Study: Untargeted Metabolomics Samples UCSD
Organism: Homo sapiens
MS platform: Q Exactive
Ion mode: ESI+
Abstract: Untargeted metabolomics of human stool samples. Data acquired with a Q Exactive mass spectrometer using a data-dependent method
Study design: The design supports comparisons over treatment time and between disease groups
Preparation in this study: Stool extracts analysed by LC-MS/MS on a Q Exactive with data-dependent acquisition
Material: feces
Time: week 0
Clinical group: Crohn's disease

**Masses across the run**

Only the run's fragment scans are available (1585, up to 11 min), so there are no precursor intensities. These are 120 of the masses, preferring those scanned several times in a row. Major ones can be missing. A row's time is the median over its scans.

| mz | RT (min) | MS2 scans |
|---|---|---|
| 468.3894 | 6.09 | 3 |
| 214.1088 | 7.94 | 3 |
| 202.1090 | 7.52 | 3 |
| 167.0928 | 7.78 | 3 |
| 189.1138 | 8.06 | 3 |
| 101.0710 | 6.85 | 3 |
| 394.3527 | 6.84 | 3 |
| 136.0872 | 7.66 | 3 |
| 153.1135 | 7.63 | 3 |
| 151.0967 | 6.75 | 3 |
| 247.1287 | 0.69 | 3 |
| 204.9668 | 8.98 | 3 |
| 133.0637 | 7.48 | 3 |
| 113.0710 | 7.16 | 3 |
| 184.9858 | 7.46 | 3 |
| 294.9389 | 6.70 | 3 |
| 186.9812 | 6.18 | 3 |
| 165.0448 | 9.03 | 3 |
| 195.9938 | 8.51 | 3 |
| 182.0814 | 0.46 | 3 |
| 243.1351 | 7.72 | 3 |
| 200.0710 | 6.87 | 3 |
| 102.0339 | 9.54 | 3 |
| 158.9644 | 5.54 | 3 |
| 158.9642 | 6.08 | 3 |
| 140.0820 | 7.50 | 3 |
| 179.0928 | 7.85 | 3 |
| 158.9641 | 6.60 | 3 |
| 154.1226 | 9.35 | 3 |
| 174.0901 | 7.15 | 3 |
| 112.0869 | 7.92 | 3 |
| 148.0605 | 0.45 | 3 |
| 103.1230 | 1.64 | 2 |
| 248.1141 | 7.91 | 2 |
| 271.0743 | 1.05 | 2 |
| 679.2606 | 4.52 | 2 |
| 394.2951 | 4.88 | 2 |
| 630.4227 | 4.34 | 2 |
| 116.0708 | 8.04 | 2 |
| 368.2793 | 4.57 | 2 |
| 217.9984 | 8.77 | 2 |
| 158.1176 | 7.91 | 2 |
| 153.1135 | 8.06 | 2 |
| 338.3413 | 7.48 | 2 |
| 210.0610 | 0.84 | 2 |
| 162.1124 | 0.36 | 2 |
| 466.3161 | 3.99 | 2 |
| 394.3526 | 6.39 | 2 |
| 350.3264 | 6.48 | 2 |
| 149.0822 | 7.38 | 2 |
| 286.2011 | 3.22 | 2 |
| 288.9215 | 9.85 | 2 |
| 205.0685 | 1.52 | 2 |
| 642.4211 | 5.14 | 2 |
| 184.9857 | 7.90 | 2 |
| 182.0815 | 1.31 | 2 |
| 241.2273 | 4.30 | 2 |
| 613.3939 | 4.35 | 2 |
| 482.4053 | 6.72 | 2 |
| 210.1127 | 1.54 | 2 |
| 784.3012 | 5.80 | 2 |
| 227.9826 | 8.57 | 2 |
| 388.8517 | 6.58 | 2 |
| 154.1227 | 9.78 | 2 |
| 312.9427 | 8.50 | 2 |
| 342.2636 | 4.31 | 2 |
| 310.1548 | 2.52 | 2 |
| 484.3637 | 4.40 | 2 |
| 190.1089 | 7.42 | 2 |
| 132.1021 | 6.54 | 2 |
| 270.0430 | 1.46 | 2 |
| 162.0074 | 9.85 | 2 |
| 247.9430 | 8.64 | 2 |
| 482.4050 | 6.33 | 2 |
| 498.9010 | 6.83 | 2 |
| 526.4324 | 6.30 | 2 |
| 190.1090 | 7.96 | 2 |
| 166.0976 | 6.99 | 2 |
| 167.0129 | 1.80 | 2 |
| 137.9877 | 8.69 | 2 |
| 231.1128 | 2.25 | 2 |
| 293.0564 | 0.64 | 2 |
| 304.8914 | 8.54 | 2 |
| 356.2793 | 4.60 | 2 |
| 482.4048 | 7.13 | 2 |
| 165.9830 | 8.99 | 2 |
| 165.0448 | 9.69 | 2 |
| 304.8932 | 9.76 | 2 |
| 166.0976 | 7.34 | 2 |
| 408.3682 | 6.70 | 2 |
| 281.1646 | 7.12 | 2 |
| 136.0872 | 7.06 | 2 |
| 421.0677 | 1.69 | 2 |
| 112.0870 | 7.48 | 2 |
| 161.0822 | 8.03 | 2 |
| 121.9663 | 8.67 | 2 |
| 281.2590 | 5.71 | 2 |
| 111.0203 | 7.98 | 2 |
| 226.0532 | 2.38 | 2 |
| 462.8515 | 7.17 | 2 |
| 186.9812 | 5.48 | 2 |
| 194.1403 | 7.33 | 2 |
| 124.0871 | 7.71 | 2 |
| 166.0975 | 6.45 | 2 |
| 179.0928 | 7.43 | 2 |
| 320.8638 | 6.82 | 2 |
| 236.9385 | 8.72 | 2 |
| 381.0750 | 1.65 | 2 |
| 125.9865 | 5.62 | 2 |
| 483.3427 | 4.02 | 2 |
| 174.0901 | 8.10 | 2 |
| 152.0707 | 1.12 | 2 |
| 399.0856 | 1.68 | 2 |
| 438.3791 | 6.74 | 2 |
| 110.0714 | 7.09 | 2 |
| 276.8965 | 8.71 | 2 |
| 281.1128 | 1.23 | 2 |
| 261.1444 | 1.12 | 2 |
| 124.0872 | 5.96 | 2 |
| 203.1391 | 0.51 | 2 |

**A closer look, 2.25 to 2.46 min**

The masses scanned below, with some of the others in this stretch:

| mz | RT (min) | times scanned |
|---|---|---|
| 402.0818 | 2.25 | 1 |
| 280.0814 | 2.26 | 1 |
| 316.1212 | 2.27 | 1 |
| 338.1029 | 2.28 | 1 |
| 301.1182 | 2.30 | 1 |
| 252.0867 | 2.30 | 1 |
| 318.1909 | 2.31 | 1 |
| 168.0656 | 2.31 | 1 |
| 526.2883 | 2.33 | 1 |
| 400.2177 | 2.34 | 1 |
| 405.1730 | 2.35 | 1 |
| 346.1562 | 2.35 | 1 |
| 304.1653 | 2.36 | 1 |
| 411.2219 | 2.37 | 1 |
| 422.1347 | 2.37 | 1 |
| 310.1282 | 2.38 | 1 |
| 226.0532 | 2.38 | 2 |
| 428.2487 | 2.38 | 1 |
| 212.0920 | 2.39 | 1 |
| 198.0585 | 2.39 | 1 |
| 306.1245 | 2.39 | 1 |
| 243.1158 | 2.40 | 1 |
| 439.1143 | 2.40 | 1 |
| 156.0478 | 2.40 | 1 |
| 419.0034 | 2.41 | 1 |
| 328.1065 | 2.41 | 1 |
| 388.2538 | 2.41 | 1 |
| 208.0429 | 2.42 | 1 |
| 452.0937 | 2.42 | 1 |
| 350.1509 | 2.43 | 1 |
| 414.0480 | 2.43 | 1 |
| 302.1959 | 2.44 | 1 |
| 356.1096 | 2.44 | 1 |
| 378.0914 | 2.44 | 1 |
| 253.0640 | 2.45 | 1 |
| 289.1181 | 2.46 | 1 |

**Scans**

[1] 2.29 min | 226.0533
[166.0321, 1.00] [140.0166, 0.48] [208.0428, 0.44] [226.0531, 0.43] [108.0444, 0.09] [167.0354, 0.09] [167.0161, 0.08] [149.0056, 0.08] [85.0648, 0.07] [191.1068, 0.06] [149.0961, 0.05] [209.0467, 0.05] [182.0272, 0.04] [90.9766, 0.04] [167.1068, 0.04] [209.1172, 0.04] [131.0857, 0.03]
C10H12NO3S+; most likely C10H11NO3S as [M+H]+. No structure assigned. (p = 0.90).
Annotated peaks: 226.0531 = precursor; 208.0428 = C10H10NO2S+ (H2O lost); 182.0272 = C8H8NO2S+ (C2H4O lost); 167.0161 = C8H7O2S+ (C2H5NO lost); 166.0321 = C8H8NOS+ (C2H4O2 lost); 149.0056 = C8H5OS+ (C2H7NO2 lost); 140.0166 = C6H6NOS+ (C4H6O2 lost); 108.0444 = C6H6NO+; 85.0648 = C5H9O+

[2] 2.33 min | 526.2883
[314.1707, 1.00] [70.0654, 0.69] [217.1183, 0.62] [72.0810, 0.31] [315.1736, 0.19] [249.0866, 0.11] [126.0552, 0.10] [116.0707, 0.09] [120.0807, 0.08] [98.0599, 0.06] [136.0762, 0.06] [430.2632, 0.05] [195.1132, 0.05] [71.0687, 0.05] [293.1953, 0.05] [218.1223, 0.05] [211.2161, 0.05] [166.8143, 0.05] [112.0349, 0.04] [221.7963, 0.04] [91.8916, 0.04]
Tentative composition C24H40N5O8+. (p = 0.66).
Annotated peaks: 314.1707 = C14H24N3O5+; 293.1953 = C14H29O6+; 249.0866 = C12H13N2O4+; 217.1183 = C9H17N2O4+; 211.2161 = C13H27N2+; 195.1132 = C10H15N2O2+; 136.0762 = C8H10NO+; 126.0552 = C6H8NO2+; 120.0807 = C8H10N+; 116.0707 = C5H10NO2+; 98.0599 = C5H8NO+; 72.0810 = C4H10N+; 70.0654 = C4H8N+

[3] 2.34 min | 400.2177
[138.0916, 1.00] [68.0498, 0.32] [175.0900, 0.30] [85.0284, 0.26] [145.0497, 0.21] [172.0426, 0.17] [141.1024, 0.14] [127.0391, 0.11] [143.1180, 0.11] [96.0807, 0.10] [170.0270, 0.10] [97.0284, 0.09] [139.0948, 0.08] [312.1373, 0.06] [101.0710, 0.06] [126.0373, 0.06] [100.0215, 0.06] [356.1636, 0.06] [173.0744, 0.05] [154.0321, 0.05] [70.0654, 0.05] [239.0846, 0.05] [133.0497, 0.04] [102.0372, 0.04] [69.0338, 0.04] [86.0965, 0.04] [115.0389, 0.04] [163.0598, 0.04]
Ion formula C16H34NO10+; adduct and structure open. (p = 0.98). Likely class: Fatty Acyls. A better scan would help confirm this.
Annotated peaks: 145.0497 = C6H9O4+; 133.0497 = C5H9O4+; 127.0391 = C6H7O3+; 97.0284 = C5H5O2+; 85.0284 = C4H5O2+

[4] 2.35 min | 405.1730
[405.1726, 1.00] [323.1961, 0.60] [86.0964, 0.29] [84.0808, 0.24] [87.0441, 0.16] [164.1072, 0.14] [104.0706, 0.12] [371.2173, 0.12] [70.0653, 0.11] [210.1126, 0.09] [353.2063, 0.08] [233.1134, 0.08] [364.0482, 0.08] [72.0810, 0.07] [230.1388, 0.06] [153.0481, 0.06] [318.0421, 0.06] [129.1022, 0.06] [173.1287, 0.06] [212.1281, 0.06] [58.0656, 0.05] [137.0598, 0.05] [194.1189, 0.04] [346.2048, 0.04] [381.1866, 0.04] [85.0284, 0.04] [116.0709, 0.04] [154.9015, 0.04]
By mass alone: 173.1287 C8H17N2O2+, 164.1072 C10H14NO+, 137.0598 C8H9O2+, 129.1022 C6H13N2O+, 116.0709 C5H10NO2+, 104.0706 C4H10NO2+, 87.0441 C4H7O2+, 86.0964 C5H12N+, 85.0284 C4H5O2+, 84.0808 C5H10N+, 72.0810 C4H10N+, 70.0653 C4H8N+, 58.0656 C3H8N+. Commonly read as 86.0964 (leucine or isoleucine immonium), 84.0808 (lysine or pipecolate immonium), 70.0653 (proline immonium), though other structures fit.

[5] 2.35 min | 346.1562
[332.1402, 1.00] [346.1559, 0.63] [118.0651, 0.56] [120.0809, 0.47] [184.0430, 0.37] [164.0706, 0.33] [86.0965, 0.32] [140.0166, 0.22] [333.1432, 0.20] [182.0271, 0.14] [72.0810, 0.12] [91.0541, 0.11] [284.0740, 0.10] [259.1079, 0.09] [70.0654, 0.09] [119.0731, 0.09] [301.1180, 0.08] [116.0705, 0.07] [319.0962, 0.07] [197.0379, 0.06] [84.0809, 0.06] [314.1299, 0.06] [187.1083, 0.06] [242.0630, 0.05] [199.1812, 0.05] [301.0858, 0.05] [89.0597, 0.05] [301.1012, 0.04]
Tentatively COC(=O)c1cn(C2CC2)c2cc(N3CCNCC3)c(F)cc2c1=O (C18H20FN3O3, [M+H]+). (p = 0.63). Likely class: Quinolines and derivatives. A better scan would help confirm this.
Annotated peaks: 346.1559 = precursor; 332.1402 = C17H19FN3O3+ (CH2 lost); 314.1299 = C17H17FN3O2+ (CH4O lost); 259.1079 = C14H15N2O3+ (C4H6FN lost); 187.1083 = C8H15N2O3+; 184.0430 = C11H5FN2+•; 164.0706 = C9H10NO2+; 120.0809 = C8H10N+; 118.0651 = C8H8N+; 116.0705 = C5H10NO2+; 91.0541 = C7H7+; 86.0965 = C5H12N+; 84.0809 = C5H10N+; 72.0810 = C4H10N+; 70.0654 = C4H8N+
Candidates for C18H20FN3O3 [M+H]+, with the chance of each: COC(=O)c1cn(C2CC2)c2cc(N3CCNCC3)c(F)cc2c1=O (63%); CCn1cc(C(=O)OC)c(=O)c2cc(F)c(N3C=CNC(C)C3)cc21 (3%); not listed (34%)

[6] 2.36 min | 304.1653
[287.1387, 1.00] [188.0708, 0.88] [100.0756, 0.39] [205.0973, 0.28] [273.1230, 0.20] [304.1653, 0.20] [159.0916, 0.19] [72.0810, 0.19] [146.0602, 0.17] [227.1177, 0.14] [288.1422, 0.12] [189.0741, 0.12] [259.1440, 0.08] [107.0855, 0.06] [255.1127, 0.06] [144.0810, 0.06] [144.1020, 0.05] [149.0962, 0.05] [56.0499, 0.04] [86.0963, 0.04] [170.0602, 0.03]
C16H22N3O3+; most likely C16H21N3O3 as [M+H]+. No structure assigned. (p = 0.96).
Annotated peaks: 304.1653 = precursor; 287.1387 = C16H19N2O3+ (NH3 lost); 273.1230 = C15H17N2O3+ (CH5N lost); 259.1440 = C15H19N2O2+ (CH3NO lost); 255.1127 = C15H15N2O2+; 227.1177 = C14H15N2O+ (C2H7NO2 lost); 205.0973 = C11H13N2O2+ (C5H9NO lost); 188.0708 = C11H10NO2+; 159.0916 = C10H11N2+; 149.0962 = C10H13O+; 146.0602 = C9H8NO+; 144.1020 = C7H14NO2+; 144.0810 = C10H10N+; 107.0855 = C8H11+; 100.0756 = C5H10NO+; 86.0963 = C5H12N+; 72.0810 = C4H10N+; 56.0499 = C3H6N+
Candidates for C16H21N3O3 [M+H]+, with the chance of each: NCCCCC(=O)NC(Cc1c[nH]c2ccccc12)C(=O)O (in silico) (20%); Val-trp, CC(C)C(N)C(=O)NC(Cc1c[nH]c2ccccc12)C(=O)O (9%); not listed (71%)

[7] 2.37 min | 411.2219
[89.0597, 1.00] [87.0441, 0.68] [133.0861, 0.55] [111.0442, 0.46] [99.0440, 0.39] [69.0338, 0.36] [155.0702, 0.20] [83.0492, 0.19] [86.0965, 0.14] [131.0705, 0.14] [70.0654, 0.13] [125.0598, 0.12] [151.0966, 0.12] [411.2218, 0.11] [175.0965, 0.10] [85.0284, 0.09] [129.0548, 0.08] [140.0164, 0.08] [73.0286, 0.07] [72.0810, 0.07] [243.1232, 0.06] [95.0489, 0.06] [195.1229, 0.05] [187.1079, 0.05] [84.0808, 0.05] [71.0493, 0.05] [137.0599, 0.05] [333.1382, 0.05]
By mass alone: 155.0702 C8H11O3+, 151.0966 C6H15O4+, 133.0861 C6H13O3+, 131.0705 C6H11O3+, 129.0548 C6H9O3+, 125.0598 C7H9O2+, 111.0442 C6H7O2+, 99.0440 C5H7O2+, 95.0489 C6H7O+, 89.0597 C4H9O2+, 87.0441 C4H7O2+, 86.0965 C5H12N+, 85.0284 C4H5O2+, 83.0492 C5H7O+, 73.0286 C3H5O2+, 72.0810 C4H10N+, 70.0654 C4H8N+, 69.0338 C4H5O+. Commonly read as 133.0861 (polyethylene glycol unit), 89.0597 (polyethylene glycol unit), though other structures fit.

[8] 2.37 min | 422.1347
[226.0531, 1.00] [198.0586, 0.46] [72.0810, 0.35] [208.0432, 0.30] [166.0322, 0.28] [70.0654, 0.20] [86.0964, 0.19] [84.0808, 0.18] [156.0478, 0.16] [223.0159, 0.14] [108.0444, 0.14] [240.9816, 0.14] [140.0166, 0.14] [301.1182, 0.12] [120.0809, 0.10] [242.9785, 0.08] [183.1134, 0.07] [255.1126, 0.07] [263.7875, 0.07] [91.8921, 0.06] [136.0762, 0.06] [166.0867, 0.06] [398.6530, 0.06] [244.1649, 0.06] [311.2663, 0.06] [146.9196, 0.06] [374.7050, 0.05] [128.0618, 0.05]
By mass alone: 166.0867 C9H12NO2+, 136.0762 C8H10NO+, 120.0809 C8H10N+, 108.0444 C6H6NO+, 86.0964 C5H12N+, 84.0808 C5H10N+, 72.0810 C4H10N+, 70.0654 C4H8N+. Commonly read as 86.0964 (leucine or isoleucine immonium), 84.0808 (lysine or pipecolate immonium), 70.0654 (proline immonium), though other structures fit.

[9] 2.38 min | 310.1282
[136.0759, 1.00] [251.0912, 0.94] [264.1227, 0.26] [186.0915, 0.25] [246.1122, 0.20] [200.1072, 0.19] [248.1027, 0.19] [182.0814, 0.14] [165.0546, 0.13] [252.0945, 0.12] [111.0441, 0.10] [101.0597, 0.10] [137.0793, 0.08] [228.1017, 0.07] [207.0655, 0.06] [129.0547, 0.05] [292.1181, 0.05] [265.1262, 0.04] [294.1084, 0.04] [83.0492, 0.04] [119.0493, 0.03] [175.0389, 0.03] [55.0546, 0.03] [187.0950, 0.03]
C15H20NO6+; most likely C15H19NO6 as [M+H]+. No structure assigned. (p = 0.97). Likely class: Carboxylic acids and derivatives.
Annotated peaks: 292.1181 = C15H18NO5+ (H2O lost); 264.1227 = C14H18NO4+ (CH2O2 lost); 251.0912 = C13H15O5+ (C2H5NO lost); 246.1122 = C14H16NO3+ (CH2O2 + H2O lost); 228.1017 = C14H14NO2+; 207.0655 = C11H11O4+; 200.1072 = C13H14NO+; 186.0915 = C12H12NO+; 182.0814 = C9H12NO3+; 165.0546 = C9H9O3+; 136.0759 = C8H10NO+; 129.0547 = C6H9O3+; 111.0441 = C6H7O2+; 101.0597 = C5H9O2+
Candidates for C15H19NO6 [M+H]+, with the chance of each: O=C(O)CCCCC(=O)NC(Cc1ccc(O)cc1)C(=O)O (in silico) (17%); not listed (83%)

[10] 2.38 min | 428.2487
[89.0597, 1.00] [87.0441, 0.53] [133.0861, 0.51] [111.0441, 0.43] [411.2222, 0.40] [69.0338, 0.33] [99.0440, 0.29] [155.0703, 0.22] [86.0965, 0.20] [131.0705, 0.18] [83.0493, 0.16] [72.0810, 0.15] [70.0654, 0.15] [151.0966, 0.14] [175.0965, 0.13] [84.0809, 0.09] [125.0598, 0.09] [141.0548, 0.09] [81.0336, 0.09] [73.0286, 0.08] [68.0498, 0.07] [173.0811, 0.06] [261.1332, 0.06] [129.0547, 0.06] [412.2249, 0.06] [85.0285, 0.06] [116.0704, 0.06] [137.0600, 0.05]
Ion formula C18H38NO10+; adduct and structure open. (p = 0.99).
Annotated peaks: 411.2222 = C18H35O10+ (NH3 lost); 175.0965 = C8H15O4+; 173.0811 = C8H13O4+; 155.0703 = C8H11O3+; 151.0966 = C6H15O4+; 141.0548 = C7H9O3+; 137.0600 = C8H9O2+; 133.0861 = C6H13O3+; 131.0705 = C6H11O3+; 129.0547 = C6H9O3+; 125.0598 = C7H9O2+; 111.0441 = C6H7O2+; 99.0440 = C5H7O2+; 89.0597 = C4H9O2+; 87.0441 = C4H7O2+; 85.0285 = C4H5O2+; 83.0493 = C5H7O+; 81.0336 = C5H5O+; 73.0286 = C3H5O2+; 69.0338 = C4H5O+

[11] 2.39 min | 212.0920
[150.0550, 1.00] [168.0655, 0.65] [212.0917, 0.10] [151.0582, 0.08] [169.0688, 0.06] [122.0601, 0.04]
Tentative composition C10H14NO4+. (p = 0.78).
Annotated peaks: 212.0917 = precursor; 168.0655 = C8H10NO3+ (C2H4O lost); 150.0550 = C8H8NO2+ (C2H6O2 lost); 122.0601 = C7H8NO+ (C3H6O3 lost)

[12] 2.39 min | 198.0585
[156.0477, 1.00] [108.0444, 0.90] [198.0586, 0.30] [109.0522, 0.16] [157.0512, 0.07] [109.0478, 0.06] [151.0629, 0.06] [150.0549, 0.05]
Ion formula C9H12NO2S+; adduct and structure open. (p = 1.00). Likely class: Phenols.
Annotated peaks: 198.0586 = precursor; 156.0477 = C7H10NOS+ (C2H2O lost); 150.0549 = C8H8NO2+ (CH4S lost); 109.0522 = C6H7NO+•; 108.0444 = C6H6NO+ (C3H6OS lost)

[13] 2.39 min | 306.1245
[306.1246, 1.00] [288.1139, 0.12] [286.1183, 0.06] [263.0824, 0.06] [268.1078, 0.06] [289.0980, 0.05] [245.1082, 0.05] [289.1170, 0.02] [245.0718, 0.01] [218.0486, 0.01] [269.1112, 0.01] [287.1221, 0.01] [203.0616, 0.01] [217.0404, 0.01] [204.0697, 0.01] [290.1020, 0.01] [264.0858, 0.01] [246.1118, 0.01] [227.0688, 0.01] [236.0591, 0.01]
Tentatively NCCNc1cc2c(cc1F)c(=O)c(C(=O)O)cn2C1CC1 (C15H16FN3O3, [M+H]+). (p = 0.68). Likely class: Quinolines and derivatives.
Annotated peaks: 306.1246 = precursor; 289.0980 = C15H14FN2O3+ (NH3 lost); 288.1139 = C15H15FN3O2+ (H2O lost); 286.1183 = C15H16N3O3+ (HF lost); 268.1078 = C15H14N3O2+; 263.0824 = C13H12FN2O3+ (C2H5N lost); 245.1082 = C14H14FN2O+ (CH3NO2 lost); 245.0718 = C13H10FN2O2+ (C2H7NO lost); 217.0404 = C11H6FN2O2+ (C4H11NO lost); 203.0616 = C11H8FN2O+
Candidates for C15H16FN3O3 [M+H]+, with the chance of each: NCCNc1cc2c(cc1F)c(=O)c(C(=O)O)cn2C1CC1 (68%); not listed (32%)

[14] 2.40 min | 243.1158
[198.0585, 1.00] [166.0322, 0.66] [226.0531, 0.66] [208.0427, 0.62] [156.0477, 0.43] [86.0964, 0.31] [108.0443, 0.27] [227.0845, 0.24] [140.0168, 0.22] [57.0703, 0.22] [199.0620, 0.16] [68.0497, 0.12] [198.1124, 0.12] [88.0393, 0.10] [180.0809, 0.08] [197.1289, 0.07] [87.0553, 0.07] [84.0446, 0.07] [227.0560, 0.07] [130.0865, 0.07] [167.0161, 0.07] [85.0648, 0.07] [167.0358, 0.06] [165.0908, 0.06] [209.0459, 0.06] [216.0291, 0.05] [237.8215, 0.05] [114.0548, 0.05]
Tentative composition C11H19N2O2S+. A better scan would help confirm this. (p = 0.73).
Annotated peaks: 227.0845 = C10H15N2O2S+ (CH4 lost); 198.0585 = C9H12NO2S+ (C2H7N lost); 197.1289 = C10H17N2O2+ (CH2S lost); 166.0322 = C8H8NOS+; 165.0908 = C10H13O2+ (CH6N2S lost); 156.0477 = C7H10NOS+ (C4H9NO lost); 140.0168 = C6H6NOS+; 130.0865 = C6H12NO2+; 114.0548 = C5H8NO2+; 108.0443 = C6H6NO+; 88.0393 = C3H6NO2+; 87.0553 = C3H7N2O+; 86.0964 = C5H12N+; 85.0648 = C5H9O+; 84.0446 = C4H6NO+; 68.0497 = C4H6N+; 57.0703 = C4H9+

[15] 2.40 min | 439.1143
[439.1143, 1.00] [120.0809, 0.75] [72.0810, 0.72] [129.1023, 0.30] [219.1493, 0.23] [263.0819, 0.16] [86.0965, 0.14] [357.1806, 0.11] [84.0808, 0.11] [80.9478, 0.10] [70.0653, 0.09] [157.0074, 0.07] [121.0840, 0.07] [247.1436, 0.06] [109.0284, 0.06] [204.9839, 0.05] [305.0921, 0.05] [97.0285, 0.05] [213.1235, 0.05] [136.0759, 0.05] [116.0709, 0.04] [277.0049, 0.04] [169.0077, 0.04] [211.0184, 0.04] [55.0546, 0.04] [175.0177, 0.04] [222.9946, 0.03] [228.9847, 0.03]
Neutral losses: C6H8O6 to 263.0819. By mass alone: 136.0759 C8H10NO+, 129.1023 C6H13N2O+, 120.0809 C8H10N+, 116.0709 C5H10NO2+, 109.0284 C6H5O2+, 97.0285 C5H5O2+, 86.0965 C5H12N+, 84.0808 C5H10N+, 72.0810 C4H10N+, 70.0653 C4H8N+. Commonly read as 120.0809 (phenylalanine immonium), 86.0965 (leucine or isoleucine immonium), though other structures fit.

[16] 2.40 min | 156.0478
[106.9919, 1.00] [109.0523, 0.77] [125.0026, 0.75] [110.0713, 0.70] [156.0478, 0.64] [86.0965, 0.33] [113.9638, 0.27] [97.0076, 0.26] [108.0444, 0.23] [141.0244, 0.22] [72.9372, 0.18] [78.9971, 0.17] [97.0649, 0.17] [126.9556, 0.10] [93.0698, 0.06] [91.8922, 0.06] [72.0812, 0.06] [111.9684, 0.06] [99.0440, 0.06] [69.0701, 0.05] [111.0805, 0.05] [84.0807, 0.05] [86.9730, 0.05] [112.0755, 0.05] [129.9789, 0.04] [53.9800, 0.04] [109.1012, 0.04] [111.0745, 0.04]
Ion formula C7H10NOS+; adduct and structure open. Possibly formed in the source.

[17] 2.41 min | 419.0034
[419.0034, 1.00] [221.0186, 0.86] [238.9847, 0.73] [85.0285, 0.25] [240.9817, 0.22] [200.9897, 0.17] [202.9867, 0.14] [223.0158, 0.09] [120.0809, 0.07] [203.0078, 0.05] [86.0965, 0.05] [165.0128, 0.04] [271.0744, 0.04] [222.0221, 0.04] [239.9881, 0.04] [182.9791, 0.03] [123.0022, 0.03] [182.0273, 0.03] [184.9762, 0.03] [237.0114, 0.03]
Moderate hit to Sucralose, C(Cl)C1OC(CCl)(OC2OC(CO)C(Cl)C(O)C2O)C(O)C1O; C12H19Cl3O8 as [M+Na]+. The formula is firmer than the structure. Class: Organooxygen compounds.
Annotated peaks: 419.0034 = precursor; 238.9847 = C6H10Cl2NaO4+; 221.0186 = C6H11ClNaO5+; 203.0078 = C6H9ClNaO4+; 85.0285 = C4H5O2+

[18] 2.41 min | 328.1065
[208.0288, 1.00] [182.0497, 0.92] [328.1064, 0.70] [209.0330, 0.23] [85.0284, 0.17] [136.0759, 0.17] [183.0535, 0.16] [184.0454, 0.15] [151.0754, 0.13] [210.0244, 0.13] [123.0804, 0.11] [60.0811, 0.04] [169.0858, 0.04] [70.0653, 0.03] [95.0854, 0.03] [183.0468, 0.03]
Elutes with scan 13, and the two masses fit one molecule, C15H16FN3O3, as [M+H]+ there and [M+Na]+ here. Tentatively NCCNc1cc2c(cc1F)c(=O)c(C(=O)O)cn2C1CC1 (C15H16FN3O3, [M+Na]+). (p = 0.63). Likely class: Quinolines and derivatives. Another ion of the same compound would help confirm this.
Annotated peaks: 328.1064 = precursor; 151.0754 = C9H11O2+; 123.0804 = C8H11O+; 85.0284 = C4H5O2+

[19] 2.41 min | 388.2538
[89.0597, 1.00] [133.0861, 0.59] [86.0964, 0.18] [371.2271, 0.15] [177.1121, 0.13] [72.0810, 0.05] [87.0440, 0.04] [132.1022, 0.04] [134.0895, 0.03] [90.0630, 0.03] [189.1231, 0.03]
[M+NH4]+ of C16H34O9, probably Octaethylene glycol, OCCOCCOCCOCCOCCOCCOCCOCCO. (p = 0.89). Likely class: Organooxygen compounds.
Annotated peaks: 371.2271 = C16H35O9+ (NH3 lost); 177.1121 = C8H17O4+ from *CCOCCOCCOCCO; 133.0861 = C6H13O3+ from *CCOCCOCCO; 89.0597 = C4H9O2+ from *CCOCCO; 87.0440 = C4H7O2+
Candidates for C16H34O9 [M+NH4]+, with the chance of each: Octaethylene glycol, OCCOCCOCCOCCOCCOCCOCCOCCO (89%); not listed (11%)

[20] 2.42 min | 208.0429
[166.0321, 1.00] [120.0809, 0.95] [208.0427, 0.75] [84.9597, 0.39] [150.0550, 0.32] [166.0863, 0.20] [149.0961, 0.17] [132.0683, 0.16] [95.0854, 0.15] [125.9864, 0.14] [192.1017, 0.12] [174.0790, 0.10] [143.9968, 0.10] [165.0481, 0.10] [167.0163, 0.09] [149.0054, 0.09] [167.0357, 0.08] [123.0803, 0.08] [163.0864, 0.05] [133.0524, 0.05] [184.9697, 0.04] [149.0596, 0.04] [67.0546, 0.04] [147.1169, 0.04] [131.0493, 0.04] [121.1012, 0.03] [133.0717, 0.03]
Tentative composition C10H10NO2S+. (p = 0.53).
Annotated peaks: 208.0427 = precursor; 167.0163 = C8H7O2S+ (C2H3N lost); 166.0321 = C8H8NOS+ (C2H2O lost); 150.0550 = C8H8NO2+ (C2H2S lost); 149.0054 = C8H5OS+ (C2H5NO lost); 120.0809 = C8H10N+ (C2O2S lost)

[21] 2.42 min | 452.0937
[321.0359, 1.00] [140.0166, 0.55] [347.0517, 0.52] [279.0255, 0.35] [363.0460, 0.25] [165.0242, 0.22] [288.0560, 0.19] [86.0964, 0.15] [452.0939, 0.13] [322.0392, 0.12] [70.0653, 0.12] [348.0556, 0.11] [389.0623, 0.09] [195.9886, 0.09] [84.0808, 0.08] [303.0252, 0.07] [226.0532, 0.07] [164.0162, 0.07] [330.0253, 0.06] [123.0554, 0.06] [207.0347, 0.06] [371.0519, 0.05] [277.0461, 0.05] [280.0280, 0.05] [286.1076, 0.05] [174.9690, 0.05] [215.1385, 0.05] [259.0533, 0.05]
Tentative formulas, best first: C19H22N3O6S2+ 0.49. By mass alone: 123.0554 C6H7N2O+, 86.0964 C5H12N+, 84.0808 C5H10N+, 70.0653 C4H8N+. Commonly read as 86.0964 (leucine or isoleucine immonium), though other structures fit.

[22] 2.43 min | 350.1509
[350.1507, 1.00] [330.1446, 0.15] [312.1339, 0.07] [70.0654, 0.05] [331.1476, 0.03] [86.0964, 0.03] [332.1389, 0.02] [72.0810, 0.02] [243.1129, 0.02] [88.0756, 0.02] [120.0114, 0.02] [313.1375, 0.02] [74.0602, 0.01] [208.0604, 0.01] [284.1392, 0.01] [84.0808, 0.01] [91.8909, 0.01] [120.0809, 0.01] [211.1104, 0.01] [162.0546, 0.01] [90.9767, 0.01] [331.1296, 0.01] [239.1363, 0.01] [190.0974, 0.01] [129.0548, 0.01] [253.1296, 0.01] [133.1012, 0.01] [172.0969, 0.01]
Tentative composition C17H21FN3O4+. (p = 0.76).
Annotated peaks: 350.1507 = precursor; 330.1446 = C17H20N3O4+ (HF lost); 312.1339 = C17H18N3O3+; 284.1392 = C16H18N3O2+ (CH3FO2 lost); 243.1129 = C14H15N2O2+; 208.0604 = C10H10NO4+; 190.0974 = C10H12N3O+; 172.0969 = C8H14NO3+; 162.0546 = C9H8NO2+; 133.1012 = C10H13+; 129.0548 = C6H9O3+; 120.0809 = C8H10N+; 88.0756 = C4H10NO+; 86.0964 = C5H12N+; 84.0808 = C5H10N+; 74.0602 = C3H8NO+; 72.0810 = C4H10N+; 70.0654 = C4H8N+

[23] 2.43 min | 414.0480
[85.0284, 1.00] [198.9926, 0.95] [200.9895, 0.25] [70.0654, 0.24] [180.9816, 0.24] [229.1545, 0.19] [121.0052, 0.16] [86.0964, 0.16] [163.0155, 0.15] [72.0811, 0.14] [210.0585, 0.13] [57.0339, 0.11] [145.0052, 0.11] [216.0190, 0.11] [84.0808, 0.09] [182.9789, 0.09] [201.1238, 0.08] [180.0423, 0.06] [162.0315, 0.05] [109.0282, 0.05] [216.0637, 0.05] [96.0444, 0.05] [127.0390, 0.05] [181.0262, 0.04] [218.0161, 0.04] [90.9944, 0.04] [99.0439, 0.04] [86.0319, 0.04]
Comes out with scan 17, and together they fit one molecule, C12H19Cl3O8, as [M+Na]+ there and [M+NH4]+ here. So this ion is probably C12H23Cl3NO8+.
Annotated peaks: 216.0637 = C6H15ClNO5+; 216.0190 = C6H12Cl2NO3+; 198.9926 = C6H9Cl2O3+; 181.0262 = C6H10ClO4+; 180.9816 = C6H7Cl2O2+; 180.0423 = C6H11ClNO3+; 163.0155 = C6H8ClO3+; 162.0315 = C6H9ClNO2+; 145.0052 = C6H6ClO2+; 127.0390 = C6H7O3+; 121.0052 = C4H6ClO2+; 109.0282 = C6H5O2+; 99.0439 = C5H7O2+; 90.9944 = C3H4ClO+; 85.0284 = C4H5O2+; 57.0339 = C3H5O+

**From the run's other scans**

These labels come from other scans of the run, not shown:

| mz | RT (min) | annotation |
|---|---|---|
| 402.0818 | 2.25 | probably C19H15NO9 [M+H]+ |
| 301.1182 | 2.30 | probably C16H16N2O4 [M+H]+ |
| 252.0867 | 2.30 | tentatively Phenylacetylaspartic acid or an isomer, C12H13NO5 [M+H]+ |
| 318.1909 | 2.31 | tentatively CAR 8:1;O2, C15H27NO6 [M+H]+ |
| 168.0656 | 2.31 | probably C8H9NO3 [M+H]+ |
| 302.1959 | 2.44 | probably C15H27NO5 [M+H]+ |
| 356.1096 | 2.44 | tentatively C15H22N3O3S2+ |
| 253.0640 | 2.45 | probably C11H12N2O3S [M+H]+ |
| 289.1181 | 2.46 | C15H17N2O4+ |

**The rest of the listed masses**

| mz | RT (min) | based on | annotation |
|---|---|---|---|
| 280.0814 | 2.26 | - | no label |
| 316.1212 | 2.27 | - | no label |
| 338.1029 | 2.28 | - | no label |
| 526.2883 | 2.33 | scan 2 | tentatively C24H40N5O8+ |
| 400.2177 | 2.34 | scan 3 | probably C16H34NO10+ |
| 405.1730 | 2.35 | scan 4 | no label |
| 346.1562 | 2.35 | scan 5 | tentatively COC(=O)c1cn(C2CC2)c2cc(N3CCNCC3)c(F)cc2c1=O, C18H20FN3O3 [M+H]+ |
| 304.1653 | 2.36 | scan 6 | probably C16H21N3O3 [M+H]+ |
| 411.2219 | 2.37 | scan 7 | no label |
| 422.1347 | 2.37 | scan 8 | no label |
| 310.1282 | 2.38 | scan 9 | probably C15H19NO6 [M+H]+ |
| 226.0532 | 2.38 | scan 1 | probably C10H11NO3S [M+H]+ |
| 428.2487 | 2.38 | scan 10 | C18H38NO10+, in a PEG-type series, so probably a contaminant |
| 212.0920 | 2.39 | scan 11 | tentatively C10H14NO4+ |
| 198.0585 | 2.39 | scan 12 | C9H12NO2S+ |
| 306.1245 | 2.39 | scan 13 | tentatively NCCNc1cc2c(cc1F)c(=O)c(C(=O)O)cn2C1CC1, C15H16FN3O3 [M+H]+ |
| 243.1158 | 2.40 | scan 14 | tentatively C11H19N2O2S+ |
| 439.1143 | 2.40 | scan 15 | no label |
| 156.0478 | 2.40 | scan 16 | probably C7H10NOS+ |
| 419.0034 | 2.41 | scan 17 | tentatively Sucralose or an isomer, C12H19Cl3O8 [M+Na]+ |
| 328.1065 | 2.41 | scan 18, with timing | probably [M+Na]+ of the molecule that gives 306.1245 (tentatively NCCNc1cc2c(cc1F)c(=O)c(C(=O)O)cn2C1CC1) |
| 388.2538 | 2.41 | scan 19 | likely Octaethylene glycol, C16H34O9 [M+NH4]+, usually a lab contaminant |
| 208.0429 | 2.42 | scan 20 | tentatively C10H10NO2S+ |
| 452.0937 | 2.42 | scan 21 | no label |
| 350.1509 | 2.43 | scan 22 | tentatively C17H21FN3O4+ |
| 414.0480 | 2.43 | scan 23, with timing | probably [M+NH4]+ of the molecule that gives 419.0034 (tentatively Sucralose or an isomer) |
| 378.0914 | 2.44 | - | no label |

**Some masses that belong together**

- At 2.39 min, 2 masses probably come from one molecule, tentatively NCCNc1cc2c(cc1F)c(=O)c(C(=O)O)cn2C1CC1 (C15H16FN3O3): 306.1245 [M+H]+ and 328.1065 [M+Na]+.
- At 2.41 min, 2 masses probably come from one molecule, tentatively Sucralose or an isomer (C12H19Cl3O8): 419.0034 [M+Na]+ and 414.0480 [M+NH4]+.